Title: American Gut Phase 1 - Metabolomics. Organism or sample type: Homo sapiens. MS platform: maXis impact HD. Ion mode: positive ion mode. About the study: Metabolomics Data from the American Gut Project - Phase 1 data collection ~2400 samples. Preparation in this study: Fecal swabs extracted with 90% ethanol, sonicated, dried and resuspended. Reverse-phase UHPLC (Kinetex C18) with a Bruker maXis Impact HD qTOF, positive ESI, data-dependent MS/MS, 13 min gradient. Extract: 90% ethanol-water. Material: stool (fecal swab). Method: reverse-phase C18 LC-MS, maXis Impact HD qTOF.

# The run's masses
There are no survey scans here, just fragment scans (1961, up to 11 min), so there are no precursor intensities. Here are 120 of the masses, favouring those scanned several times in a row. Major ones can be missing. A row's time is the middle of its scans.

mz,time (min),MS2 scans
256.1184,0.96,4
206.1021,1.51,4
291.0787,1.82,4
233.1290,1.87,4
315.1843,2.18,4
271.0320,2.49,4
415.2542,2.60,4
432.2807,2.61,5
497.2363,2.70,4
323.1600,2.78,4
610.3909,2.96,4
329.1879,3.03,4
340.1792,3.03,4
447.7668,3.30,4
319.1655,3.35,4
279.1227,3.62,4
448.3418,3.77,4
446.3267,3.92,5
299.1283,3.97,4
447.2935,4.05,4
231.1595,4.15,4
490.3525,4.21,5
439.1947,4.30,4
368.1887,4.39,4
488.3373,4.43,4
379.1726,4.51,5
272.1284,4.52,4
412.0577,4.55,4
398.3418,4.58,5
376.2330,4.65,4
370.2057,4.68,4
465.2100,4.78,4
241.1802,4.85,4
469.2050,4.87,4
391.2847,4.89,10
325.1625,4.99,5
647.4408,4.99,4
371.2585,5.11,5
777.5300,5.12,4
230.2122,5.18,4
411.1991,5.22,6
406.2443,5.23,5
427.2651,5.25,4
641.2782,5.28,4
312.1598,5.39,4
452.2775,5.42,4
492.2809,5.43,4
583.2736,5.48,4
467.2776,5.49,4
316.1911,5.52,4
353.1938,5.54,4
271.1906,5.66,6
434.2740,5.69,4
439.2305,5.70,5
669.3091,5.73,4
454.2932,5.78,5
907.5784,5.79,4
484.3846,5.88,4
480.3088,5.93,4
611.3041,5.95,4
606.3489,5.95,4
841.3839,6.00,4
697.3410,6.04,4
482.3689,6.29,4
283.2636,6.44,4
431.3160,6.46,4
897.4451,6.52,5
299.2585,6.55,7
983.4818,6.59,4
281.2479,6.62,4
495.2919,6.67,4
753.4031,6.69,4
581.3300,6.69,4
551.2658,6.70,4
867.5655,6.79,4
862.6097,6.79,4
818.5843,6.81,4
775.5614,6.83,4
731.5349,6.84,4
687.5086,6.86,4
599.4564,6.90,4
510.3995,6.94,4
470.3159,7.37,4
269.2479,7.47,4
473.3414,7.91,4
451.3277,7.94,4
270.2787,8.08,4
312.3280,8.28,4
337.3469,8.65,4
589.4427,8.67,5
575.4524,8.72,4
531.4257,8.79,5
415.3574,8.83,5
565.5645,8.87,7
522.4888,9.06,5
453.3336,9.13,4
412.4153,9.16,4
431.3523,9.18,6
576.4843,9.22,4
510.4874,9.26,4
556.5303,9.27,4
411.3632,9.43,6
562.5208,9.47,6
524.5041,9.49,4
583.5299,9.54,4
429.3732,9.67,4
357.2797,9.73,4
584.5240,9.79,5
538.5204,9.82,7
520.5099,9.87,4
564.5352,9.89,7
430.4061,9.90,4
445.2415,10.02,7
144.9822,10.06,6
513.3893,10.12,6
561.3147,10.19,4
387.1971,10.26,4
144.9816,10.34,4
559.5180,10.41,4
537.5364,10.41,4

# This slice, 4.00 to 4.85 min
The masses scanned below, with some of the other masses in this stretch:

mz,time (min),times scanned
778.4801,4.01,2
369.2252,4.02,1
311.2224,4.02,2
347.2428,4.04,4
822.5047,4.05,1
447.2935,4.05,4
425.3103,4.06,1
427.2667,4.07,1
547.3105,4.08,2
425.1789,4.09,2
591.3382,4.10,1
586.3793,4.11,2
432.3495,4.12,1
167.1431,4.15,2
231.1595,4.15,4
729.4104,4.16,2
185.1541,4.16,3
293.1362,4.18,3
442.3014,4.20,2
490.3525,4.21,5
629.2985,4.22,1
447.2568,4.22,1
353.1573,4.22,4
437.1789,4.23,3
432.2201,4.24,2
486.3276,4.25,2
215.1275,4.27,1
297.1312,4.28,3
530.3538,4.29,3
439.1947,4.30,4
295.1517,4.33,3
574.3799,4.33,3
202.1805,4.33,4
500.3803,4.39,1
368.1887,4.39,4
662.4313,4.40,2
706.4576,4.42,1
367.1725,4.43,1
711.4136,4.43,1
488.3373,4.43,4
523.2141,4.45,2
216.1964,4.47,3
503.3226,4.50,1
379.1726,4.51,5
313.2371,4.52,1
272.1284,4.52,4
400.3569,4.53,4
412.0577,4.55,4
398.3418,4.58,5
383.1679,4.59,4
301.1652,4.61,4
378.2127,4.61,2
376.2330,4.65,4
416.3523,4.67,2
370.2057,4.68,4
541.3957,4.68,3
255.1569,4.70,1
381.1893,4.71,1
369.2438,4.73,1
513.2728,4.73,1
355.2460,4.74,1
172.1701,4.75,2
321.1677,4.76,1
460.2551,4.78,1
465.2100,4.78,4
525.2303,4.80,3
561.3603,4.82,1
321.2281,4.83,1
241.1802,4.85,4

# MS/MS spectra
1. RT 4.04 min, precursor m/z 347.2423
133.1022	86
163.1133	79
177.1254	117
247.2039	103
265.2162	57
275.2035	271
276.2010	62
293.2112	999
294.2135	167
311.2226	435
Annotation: C18H35O6+; most likely C18H34O6 as [M+H]+. No structure assigned. A better scan would help confirm this.
Possible structures for C18H34O6 [M+H]+ (probability):
Phloionic acid, O=C(O)CCCCCCCC(O)C(O)CCCCCCCC(=O)O (0.28)
CCCCCC(O)C(O)C1OC1C(O)CCCCCCCC(=O)O (0.06)
13-(2,3-dihydroxycyclopentyl)-6,7-dihydroxytridecanoic acid, O=C(O)CCCCC(O)C(O)CCCCCCC1CCC(O)C1O (0.05)
something else (0.61)
Annotated peaks:
133.1022 C10H13+
265.2162 C17H29O2+
293.2112 C18H29O3+
311.2226 C18H31O4+

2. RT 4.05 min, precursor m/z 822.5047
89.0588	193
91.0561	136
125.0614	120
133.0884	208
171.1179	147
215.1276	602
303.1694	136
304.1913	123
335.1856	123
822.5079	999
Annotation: Ion formula probably C37H76NO18+. A better scan would help confirm this.

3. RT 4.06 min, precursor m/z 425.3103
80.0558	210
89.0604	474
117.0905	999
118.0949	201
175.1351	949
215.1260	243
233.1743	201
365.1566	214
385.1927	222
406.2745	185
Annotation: [M+H]+ of C21H44O8, probably PPG (7), CC(O)COC(C)COC(C)COC(C)COC(C)COC(C)COC(C)CO.

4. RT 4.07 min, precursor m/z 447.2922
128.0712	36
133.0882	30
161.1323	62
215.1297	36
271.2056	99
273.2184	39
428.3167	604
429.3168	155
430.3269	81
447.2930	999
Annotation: Comes out with scan 3, and together they fit one molecule, C21H44O8, as [M+H]+ there and [M+Na]+ here. The ion is then C21H44NaO8+.

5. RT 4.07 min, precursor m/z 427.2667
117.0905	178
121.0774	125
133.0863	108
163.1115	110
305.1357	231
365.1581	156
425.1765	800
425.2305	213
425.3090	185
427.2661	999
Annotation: By mass alone: 133.0863 C6H13O3+.

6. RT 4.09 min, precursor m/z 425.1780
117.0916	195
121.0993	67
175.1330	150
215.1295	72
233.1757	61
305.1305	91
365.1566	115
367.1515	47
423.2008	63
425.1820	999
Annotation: Neutral losses: C2H4O2 to 365.1566. By mass alone: 117.0916 C6H13O2+.

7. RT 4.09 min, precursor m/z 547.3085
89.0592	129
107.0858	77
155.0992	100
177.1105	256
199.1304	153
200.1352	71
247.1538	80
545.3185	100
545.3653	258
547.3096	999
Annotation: Ion formula probably C25H48NaO11+. Another ion of the same compound would help confirm this.

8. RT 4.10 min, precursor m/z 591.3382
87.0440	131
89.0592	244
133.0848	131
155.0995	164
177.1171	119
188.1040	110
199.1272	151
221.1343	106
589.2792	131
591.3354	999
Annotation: By mass alone: 87.0440 C4H7O2+.

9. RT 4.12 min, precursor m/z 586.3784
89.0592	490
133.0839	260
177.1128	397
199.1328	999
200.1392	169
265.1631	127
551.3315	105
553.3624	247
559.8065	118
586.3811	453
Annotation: C27H56NO12+; most likely C27H52O12 as [M+NH4]+. No structure assigned. A better scan would help confirm this.
Annotated peaks:
89.0592 C4H9O2+
177.1128 C8H17O4+
199.1328 C11H19O3+
586.3811 C27H56NO12+ (precursor)

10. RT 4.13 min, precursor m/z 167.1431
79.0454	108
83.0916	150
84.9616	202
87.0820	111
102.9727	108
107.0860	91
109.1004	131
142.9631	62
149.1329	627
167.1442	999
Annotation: C11H19O+; most likely C11H18O as [M+H]+. No structure assigned.
Possible structures (probability):
4,6,7a-trimethyl-3,3a,4,5-tetrahydro-2H-1-benzofuran, CC1=CC2(C)OCCC2C(C)C1 as [M+H]+ (0.14)
4a-methyl-2,3,4,5,6,7-hexahydro-1H-naphthalen-2-ol, CC12CCCC=C1CC(O)CC2 as [M+H]+ (0.06)
8a-methyl-1,2,3,4,7,8-hexahydronaphthalen-4a-ol, CC12CCC=CC1(O)CCCC2 as [M+H]+ (0.06)
gamma-Undecalactone, CCCCCCCC1CCC(=O)O1 as [M+H-H2O]+ (0.05)
something else (0.69)
Annotated peaks:
107.0860 C8H11+
109.1004 C8H13+
149.1329 C11H17+
167.1442 C11H19O+ (precursor)

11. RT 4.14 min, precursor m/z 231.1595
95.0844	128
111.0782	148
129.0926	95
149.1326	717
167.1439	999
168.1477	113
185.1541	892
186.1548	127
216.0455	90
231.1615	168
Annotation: C12H23O4+; most likely C12H22O4 as [M+H]+. No structure assigned. A better scan would help confirm this.
Annotated peaks:
149.1326 C11H17+
167.1439 C11H19O+
185.1541 C11H21O2+
231.1615 C12H23O4+ (precursor)

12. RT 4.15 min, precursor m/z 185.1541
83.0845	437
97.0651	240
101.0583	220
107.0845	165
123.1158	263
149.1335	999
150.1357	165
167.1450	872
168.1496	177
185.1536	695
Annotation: [M+H]+ of C11H20O2; a weak lead is gamma-Undecalactone, CCCCCCCC1CCC(=O)O1 or something close to it.

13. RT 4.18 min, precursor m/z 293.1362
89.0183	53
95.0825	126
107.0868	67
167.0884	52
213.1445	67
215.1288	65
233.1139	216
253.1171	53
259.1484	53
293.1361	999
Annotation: Ion formula probably C14H22NaO5+.

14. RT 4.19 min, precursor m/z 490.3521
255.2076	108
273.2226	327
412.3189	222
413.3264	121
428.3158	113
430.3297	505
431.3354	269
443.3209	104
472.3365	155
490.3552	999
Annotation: Ion formula probably C29H48NO5+.

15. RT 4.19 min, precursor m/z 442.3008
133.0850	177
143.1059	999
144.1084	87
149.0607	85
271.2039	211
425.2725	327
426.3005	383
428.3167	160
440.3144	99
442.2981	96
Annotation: The ion is C20H44NO9+. A better scan would help confirm this.

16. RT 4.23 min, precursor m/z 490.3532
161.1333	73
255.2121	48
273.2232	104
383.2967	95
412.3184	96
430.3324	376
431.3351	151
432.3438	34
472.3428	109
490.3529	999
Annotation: C29H48NO5+; most likely C29H47NO5 as [M+H]+. No structure assigned. Likely class: Steroids and steroid derivatives.
Possible structures for C29H47NO5 [M+H]+ (probability):
CC(=O)OC1CC(CO)CNC12OC1CC3C4CCC5CC(O)CCC5(C)C4CCC3(C)C1C2C (in silico) (0.15)
CC(=O)OC1CCC2(C)C(CCC3C2CCC2(C)C3CC3OC4(NCC(CO)CC4O)C(C)C32)C1 (in silico) (0.03)
something else (0.82)
Annotated peaks:
161.1333 C12H17+
430.3324 C27H44NO3+
472.3428 C29H46NO4+
490.3529 C29H48NO5+ (precursor)

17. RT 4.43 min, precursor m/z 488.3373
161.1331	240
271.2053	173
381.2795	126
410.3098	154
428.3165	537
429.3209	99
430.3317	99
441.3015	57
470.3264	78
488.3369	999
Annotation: C29H46NO5+; most likely C29H45NO5 as [M+H]+. No structure assigned. Likely class: Steroids and steroid derivatives.
Annotated peaks:
161.1331 C12H17+
271.2053 C19H27O+
381.2795 C26H37O2+
428.3165 C27H42NO3+
430.3317 C27H44NO3+
441.3015 C28H41O4+
470.3264 C29H44NO4+
488.3369 C29H46NO5+ (precursor)

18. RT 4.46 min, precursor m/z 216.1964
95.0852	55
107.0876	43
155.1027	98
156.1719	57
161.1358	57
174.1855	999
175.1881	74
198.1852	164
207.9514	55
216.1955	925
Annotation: C12H26NO2+; most likely C12H25NO2 as [M+H]+. No structure assigned. Likely class: Carboxylic acids and derivatives.
Possible structures for C12H25NO2 [M+H]+ (probability):
CCCCCCCCN(CCO)C(C)=O (in silico) (0.20)
something else (0.80)
Annotated peaks:
95.0852 C7H11+
174.1855 C10H24NO+
198.1852 C12H24NO+
216.1955 C12H26NO2+ (precursor)

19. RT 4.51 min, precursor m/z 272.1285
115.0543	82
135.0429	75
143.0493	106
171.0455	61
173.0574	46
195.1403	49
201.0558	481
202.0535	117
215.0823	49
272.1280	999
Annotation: The ion is C16H18NO3+. Likely class: Benzodioxoles.
Annotated peaks:
115.0543 C9H7+
143.0493 C10H7O+
201.0558 C12H9O3+
272.1280 C16H18NO3+ (precursor)

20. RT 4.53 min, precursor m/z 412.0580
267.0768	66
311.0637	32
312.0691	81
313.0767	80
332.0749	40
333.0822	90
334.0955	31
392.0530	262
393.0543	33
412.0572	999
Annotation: C17H13F3N3O4S+; most likely C17H12F3N3O4S as [M+H]+. No structure assigned.
Possible structures for C17H12F3N3O4S [M+H]+ (probability):
Carboxylic acid celecoxib, NS(=O)(=O)c1ccc(-n2nc(C(F)(F)F)cc2-c2ccc(C(=O)O)cc2)cc1 (0.47)
NS(=O)(=O)c1ccc(-n2nc(C(F)(F)F)cc2-c2cccc(C(=O)O)c2)cc1 (in silico) (0.07)
NS(=O)(=O)c1ccc(-n2nc(C(F)(F)F)cc2-c2ccc3c(c2)OCO3)cc1 (0.04)
something else (0.42)
Annotated peaks:
333.0822 C17H13F2NO4+•
392.0530 C17H12F2N3O4S+
412.0572 C17H13F3N3O4S+ (precursor)

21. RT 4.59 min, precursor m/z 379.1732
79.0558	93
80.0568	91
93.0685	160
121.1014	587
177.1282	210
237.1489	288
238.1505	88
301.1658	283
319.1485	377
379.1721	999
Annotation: C18H28NaO7+; most likely C18H28O7 as [M+Na]+. No structure assigned. Likely class: Carboxylic acids and derivatives.
Annotated peaks:
121.1014 C9H13+
177.1282 C12H17O+
237.1489 C14H21O3+
301.1658 C15H25O6+
379.1721 C18H28NaO7+ (precursor)

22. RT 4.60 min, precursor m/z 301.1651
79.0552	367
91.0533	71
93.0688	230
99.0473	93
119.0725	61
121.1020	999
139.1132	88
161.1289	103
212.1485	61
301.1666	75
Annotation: The ion is C15H25O6+.
Annotated peaks:
79.0552 C6H7+
121.1020 C9H13+
301.1666 C15H25O6+ (precursor)

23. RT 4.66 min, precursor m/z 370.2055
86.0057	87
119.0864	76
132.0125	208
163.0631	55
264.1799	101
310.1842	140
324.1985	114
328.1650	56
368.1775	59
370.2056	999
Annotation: Ion formula probably C19H32NO4S+. A better scan would help confirm this.

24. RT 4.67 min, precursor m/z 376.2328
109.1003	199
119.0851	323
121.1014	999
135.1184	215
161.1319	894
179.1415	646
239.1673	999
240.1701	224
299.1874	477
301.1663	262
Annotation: The ion is C18H34NO7+. A better scan would help confirm this.
Annotated peaks:
119.0851 C9H11+
121.1014 C9H13+
161.1319 C12H17+
239.1673 C17H21N+•

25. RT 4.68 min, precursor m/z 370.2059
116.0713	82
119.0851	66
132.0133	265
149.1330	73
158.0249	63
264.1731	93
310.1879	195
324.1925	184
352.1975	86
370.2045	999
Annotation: Ion formula probably C19H32NO4S+. A better scan would help confirm this.

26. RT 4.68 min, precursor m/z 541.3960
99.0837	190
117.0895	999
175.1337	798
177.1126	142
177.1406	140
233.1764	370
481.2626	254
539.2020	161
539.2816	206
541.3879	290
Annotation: Ion formula probably C27H57O10+.

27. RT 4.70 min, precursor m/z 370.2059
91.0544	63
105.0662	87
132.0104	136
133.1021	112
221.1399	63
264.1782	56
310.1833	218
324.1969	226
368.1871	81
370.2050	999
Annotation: Ion formula probably C19H32NO4S+. A better scan would help confirm this.

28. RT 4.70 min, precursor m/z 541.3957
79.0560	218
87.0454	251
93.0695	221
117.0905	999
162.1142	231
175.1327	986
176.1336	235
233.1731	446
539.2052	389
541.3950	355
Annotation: [M+H]+ of C27H56O10, probably PPG (9), CC(O)COC(C)COC(C)COC(C)COC(C)COC(C)COC(C)COC(C)COC(C)CO.

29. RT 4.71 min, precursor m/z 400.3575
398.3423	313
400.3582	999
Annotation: The ion is C27H46NO+. A better scan would help confirm this.

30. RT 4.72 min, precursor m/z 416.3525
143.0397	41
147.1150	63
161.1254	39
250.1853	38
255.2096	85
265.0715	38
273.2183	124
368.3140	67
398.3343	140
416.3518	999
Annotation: Ion formula probably C27H46NO2+.

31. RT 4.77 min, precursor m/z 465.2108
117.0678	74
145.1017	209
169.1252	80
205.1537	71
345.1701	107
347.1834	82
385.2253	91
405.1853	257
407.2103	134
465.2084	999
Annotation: Ion formula probably C22H34NaO9+. A better scan would help confirm this.

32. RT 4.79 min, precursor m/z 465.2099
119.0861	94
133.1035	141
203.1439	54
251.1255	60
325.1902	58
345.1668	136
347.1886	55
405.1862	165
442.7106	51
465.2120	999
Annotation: Ion formula probably C22H34NaO9+.

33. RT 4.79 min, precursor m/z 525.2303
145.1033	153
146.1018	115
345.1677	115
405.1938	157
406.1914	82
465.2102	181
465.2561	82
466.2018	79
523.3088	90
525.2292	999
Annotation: Ion formula probably C24H38NaO11+. A better scan would help confirm this.

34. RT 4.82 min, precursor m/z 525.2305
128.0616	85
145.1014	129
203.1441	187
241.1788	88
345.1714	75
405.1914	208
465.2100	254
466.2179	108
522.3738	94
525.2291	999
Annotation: Ion formula probably C24H38NaO11+.

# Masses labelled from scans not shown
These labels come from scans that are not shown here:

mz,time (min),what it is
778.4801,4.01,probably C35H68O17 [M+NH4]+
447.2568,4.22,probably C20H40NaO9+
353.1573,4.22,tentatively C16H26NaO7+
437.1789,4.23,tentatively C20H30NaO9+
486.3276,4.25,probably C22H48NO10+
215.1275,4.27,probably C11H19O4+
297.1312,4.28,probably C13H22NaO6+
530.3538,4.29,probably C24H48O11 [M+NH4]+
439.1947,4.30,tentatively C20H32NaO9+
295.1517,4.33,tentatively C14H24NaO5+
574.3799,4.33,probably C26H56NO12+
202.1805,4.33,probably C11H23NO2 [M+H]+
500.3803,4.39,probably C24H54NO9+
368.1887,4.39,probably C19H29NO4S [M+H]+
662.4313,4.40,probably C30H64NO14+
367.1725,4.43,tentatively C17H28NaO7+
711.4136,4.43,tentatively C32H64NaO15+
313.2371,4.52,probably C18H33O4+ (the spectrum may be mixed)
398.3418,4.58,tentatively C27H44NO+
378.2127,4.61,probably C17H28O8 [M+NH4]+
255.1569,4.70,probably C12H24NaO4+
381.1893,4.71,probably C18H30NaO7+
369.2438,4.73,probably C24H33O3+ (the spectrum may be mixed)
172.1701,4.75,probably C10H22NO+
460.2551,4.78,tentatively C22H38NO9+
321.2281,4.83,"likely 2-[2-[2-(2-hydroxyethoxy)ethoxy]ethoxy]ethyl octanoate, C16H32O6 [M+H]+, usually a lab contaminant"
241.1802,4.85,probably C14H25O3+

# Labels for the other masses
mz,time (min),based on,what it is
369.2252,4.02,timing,probably [M+Na]+ of the molecule that gives 347.2428 (C18H34O6)
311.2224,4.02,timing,probably [M+H-2H2O]+ of the molecule that gives 347.2428 (C18H34O6)
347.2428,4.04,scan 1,probably C18H34O6 [M+H]+
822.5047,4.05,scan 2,tentatively C37H76NO18+
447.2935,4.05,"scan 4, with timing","probably [M+Na]+ of the molecule that gives 425.3103 (likely PPG (7)), usually a lab contaminant"
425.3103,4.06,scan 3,"likely PPG (7), C21H44O8 [M+H]+, usually a lab contaminant"
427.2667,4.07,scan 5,no label
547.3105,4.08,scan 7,tentatively C25H48NaO11+
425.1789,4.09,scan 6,no label
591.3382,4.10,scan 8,no label
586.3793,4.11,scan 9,probably C27H52O12 [M+NH4]+
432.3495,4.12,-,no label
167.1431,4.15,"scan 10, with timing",probably [M+H-H2O]+ of the molecule that gives 185.1541 (tentatively gamma-Undecalactone or an isomer)
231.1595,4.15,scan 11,probably C12H22O4 [M+H]+
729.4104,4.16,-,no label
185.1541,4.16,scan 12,"tentatively gamma-Undecalactone or an isomer, C11H20O2 [M+H]+"
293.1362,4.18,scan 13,tentatively C14H22NaO5+
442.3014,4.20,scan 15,probably C20H44NO9+
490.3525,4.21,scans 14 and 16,probably C29H47NO5 [M+H]+
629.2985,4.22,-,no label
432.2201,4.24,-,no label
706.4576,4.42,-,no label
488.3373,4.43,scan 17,probably C29H45NO5 [M+H]+
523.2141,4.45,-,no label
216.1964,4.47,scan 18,probably C12H25NO2 [M+H]+
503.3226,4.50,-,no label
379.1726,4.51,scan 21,probably C18H28O7 [M+Na]+
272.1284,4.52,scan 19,C16H18NO3+
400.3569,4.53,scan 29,probably C27H46NO+
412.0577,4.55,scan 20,probably C17H12F3N3O4S [M+H]+
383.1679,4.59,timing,probably [M+Na]+ of the molecule that gives 378.2127 (C17H28O8)
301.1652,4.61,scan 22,C15H25O6+
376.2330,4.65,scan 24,probably C18H34NO7+
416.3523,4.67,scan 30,tentatively C27H46NO2+
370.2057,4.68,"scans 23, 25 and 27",tentatively C19H32NO4S+
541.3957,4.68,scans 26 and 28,"likely PPG (9), C27H56O10 [M+H]+, usually a lab contaminant"
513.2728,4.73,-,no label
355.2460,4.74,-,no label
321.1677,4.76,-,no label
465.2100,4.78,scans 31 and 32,tentatively C22H34NaO9+
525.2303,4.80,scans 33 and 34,tentatively C24H38NaO11+
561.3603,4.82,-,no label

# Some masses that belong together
- At 4.04 min, 3 masses probably come from one molecule, C18H34O6: 347.2428 [M+H]+, 369.2252 [M+Na]+ and 311.2224 [M+H-2H2O]+.
- At 4.06 min, 2 masses probably come from one molecule, likely PPG (7) (C21H44O8), usually a lab contaminant: 425.3103 [M+H]+ and 447.2935 [M+Na]+.
- At 4.16 min, 2 masses probably come from one molecule, tentatively gamma-Undecalactone or an isomer (C11H20O2): 185.1541 [M+H]+ and 167.1431 [M+H-H2O]+.
- At 4.61 min, 2 masses probably come from one molecule, C17H28O8: 378.2127 [M+NH4]+ and 383.1679 [M+Na]+.